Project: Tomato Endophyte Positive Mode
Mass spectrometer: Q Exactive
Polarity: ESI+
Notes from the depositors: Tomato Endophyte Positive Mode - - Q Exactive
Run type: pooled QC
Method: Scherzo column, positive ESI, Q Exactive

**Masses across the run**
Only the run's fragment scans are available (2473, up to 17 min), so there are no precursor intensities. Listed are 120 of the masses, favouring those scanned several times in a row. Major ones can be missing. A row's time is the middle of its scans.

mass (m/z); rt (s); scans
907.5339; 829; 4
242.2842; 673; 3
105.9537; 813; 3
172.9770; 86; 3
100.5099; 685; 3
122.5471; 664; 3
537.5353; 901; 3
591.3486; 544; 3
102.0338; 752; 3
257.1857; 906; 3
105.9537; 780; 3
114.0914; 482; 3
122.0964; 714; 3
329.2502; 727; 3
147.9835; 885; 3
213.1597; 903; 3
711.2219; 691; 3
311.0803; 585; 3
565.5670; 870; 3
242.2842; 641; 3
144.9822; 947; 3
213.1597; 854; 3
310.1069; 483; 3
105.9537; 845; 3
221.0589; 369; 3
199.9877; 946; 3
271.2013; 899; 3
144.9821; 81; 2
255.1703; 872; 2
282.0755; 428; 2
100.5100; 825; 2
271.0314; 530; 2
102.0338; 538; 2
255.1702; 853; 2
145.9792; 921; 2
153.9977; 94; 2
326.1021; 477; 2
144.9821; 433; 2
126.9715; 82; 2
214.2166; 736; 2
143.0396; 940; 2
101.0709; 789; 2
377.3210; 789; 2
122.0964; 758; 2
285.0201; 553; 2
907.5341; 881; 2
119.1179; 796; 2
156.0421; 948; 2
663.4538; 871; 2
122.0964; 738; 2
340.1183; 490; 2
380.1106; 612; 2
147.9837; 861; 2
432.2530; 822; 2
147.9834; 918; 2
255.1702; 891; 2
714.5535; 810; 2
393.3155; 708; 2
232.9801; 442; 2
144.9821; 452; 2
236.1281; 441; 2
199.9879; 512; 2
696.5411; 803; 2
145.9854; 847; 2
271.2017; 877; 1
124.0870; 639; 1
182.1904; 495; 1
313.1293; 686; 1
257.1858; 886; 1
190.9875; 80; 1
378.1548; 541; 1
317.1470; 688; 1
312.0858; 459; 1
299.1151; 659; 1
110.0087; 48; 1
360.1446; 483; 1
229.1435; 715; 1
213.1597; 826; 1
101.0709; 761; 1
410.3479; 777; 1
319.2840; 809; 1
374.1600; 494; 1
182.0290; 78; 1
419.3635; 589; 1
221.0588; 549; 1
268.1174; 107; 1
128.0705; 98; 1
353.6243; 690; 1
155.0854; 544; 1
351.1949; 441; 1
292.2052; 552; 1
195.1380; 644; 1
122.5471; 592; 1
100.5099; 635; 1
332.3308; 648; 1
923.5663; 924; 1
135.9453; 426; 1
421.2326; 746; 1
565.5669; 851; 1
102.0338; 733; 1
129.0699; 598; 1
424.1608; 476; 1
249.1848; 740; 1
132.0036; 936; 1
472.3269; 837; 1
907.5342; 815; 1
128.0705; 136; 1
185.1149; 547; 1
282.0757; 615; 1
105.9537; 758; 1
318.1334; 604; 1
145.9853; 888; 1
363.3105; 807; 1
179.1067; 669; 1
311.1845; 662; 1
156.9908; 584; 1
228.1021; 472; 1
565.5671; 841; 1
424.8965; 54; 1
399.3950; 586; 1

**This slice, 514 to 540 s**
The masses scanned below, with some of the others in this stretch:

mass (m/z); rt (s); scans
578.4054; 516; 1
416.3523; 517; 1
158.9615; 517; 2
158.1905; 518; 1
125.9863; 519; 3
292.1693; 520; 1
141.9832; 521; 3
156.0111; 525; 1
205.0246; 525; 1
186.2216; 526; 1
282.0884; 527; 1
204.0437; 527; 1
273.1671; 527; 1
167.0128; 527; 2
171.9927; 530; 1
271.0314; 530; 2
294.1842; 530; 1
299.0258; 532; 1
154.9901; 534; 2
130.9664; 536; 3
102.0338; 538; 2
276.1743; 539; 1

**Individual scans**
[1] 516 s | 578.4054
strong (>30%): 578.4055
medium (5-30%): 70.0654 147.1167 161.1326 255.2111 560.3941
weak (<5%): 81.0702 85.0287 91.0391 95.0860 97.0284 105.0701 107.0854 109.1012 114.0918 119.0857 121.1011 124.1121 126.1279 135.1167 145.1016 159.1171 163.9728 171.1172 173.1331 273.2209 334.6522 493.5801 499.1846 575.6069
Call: Ion formula C33H56NO7+; adduct and structure open. Estimated probability 1.00.
Peaks:
578.4055: C33H56NO7+ (precursor)
560.3941: C33H54NO6+ (loss of H2O)
273.2209: C19H29O+
255.2111: C19H27+
173.1331: C13H17+
171.1172: C13H15+
161.1326: C12H17+
159.1171: C12H15+
147.1167: C11H15+
145.1016: C11H13+
135.1167: C10H15+
126.1279: C8H16N+
124.1121: C8H14N+
121.1011: C9H13+
119.0857: C9H11+
114.0918: C6H12NO+
109.1012: C8H13+
107.0854: C8H11+
105.0701: C8H9+
97.0284: C5H5O2+
95.0860: C7H11+
91.0391: C3H7O3+
85.0287: C4H5O2+
81.0702: C6H9+
70.0654: C4H8N+

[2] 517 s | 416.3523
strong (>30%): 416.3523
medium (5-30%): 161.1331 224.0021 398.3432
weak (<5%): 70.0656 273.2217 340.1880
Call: [M+H]+ of C27H45NO2; best candidate, uncertain: Tomatidine, CC1CCC2(NC1)OC1CC3C4CCC5CC(O)CCC5(C)C4CCC3(C)C1C2C. Estimated probability 0.56.
Peaks:
416.3523: C27H46NO2+ (precursor)
398.3432: C27H44NO+ (loss of H2O)
273.2217: C19H29O+
161.1331: C12H17+
70.0656: C4H8N+
Structure candidates for C27H45NO2 [M+H]+, most likely first:
Tomatidine, CC1CCC2(NC1)OC1CC3C4CCC5CC(O)CCC5(C)C4CCC3(C)C1C2C, p=0.56
CC1C2C(CC3C4CCC5CC(O)CCC5(C)C4CCC32C)OC12CCCCN2C, p=0.06
other, p=0.38

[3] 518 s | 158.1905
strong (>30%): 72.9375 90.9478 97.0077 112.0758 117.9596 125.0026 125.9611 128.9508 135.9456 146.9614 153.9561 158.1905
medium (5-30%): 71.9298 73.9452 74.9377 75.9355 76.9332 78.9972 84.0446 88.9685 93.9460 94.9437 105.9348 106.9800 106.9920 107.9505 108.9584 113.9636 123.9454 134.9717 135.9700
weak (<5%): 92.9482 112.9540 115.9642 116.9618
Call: No confident match or formula.

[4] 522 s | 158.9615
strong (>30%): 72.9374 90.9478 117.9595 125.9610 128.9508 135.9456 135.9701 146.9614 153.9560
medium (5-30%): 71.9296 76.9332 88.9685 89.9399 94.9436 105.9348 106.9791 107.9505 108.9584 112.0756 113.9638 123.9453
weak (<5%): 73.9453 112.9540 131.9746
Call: Reads as salt cluster ion. Estimated probability 0.80.

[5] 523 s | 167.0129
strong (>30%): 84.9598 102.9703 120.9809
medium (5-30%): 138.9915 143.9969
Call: Reads as inorganic or metal-containing ion. Estimated probability 0.80.

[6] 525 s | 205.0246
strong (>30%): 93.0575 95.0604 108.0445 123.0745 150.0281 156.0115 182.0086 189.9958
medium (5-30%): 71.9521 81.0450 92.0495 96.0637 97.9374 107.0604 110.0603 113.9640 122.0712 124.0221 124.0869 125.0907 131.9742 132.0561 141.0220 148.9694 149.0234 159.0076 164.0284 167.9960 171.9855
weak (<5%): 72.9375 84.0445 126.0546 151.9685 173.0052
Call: No confident match or formula.

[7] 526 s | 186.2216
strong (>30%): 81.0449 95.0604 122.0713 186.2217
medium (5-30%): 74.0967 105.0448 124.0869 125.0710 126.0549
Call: Best ion formula, uncertain: C12H28N+. Some main peaks are unassigned, so the spectrum may be mixed.

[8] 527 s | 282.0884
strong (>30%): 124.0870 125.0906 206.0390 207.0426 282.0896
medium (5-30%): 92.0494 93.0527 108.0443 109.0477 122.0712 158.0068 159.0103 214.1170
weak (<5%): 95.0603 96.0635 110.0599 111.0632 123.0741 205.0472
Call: Unknown.

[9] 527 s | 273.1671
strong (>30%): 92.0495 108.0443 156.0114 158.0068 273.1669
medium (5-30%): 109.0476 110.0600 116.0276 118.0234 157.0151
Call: Ion formula C12H26NaO5+; adduct and structure open. Another ion of the same compound would help confirm this. Some main peaks are unassigned, so the spectrum may be mixed.

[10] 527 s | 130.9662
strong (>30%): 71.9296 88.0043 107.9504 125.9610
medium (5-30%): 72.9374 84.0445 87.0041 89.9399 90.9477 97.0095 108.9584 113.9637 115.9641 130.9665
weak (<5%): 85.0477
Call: Reads as inorganic or metal-containing ion. Estimated probability 0.80.

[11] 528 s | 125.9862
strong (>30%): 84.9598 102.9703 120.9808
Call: Probably not a sample metabolite as such: calcium adduct ion, CaC3H4NO2+. Estimated probability 0.65.

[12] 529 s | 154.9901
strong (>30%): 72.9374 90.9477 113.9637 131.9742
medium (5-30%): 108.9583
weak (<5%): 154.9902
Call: Reads as inorganic or metal-containing ion. Estimated probability 0.80.

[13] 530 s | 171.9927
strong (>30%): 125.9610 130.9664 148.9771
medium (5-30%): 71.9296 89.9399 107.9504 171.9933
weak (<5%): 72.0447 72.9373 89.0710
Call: Probably not a sample metabolite as such: iron adduct ion, FeC4H8N2O2+. Estimated probability 0.90.

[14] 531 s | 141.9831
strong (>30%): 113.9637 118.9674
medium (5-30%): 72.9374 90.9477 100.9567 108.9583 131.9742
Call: Reads as inorganic or metal-containing ion. Estimated probability 0.80.

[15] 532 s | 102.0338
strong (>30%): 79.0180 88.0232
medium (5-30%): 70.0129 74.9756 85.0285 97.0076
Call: No confident match or formula.

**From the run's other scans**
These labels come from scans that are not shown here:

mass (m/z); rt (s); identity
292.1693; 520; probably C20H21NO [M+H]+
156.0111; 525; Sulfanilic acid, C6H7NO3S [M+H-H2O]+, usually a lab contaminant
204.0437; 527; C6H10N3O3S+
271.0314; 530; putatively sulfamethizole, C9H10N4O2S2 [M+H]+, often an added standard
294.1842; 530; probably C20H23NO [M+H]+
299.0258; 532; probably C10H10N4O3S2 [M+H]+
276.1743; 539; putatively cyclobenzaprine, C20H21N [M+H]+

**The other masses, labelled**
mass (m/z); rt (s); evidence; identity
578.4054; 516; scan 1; C33H56NO7+
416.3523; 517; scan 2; tentatively Tomatidine, C27H45NO2 [M+H]+
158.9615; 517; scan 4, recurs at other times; probably a salt cluster ion (perhaps background, or a peak's tail)
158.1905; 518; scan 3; unlabelled
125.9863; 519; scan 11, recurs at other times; probably a calcium adduct ion (perhaps background, or a peak's tail)
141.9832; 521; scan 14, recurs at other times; probably an inorganic or metal-containing ion (perhaps background, or a peak's tail)
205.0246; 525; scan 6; unlabelled
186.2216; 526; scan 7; tentatively C12H28N+ (the spectrum may be mixed)
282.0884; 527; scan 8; unlabelled
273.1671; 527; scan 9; probably C12H26NaO5+ (the spectrum may be mixed)
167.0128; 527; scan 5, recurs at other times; probably an inorganic or metal-containing ion (perhaps background, or a peak's tail)
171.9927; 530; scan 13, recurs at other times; probably an iron adduct ion (perhaps background, or a peak's tail)
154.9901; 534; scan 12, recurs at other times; probably an inorganic or metal-containing ion (perhaps background, or a peak's tail)
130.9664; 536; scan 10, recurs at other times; probably an inorganic or metal-containing ion (perhaps background, or a peak's tail)
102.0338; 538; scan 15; unlabelled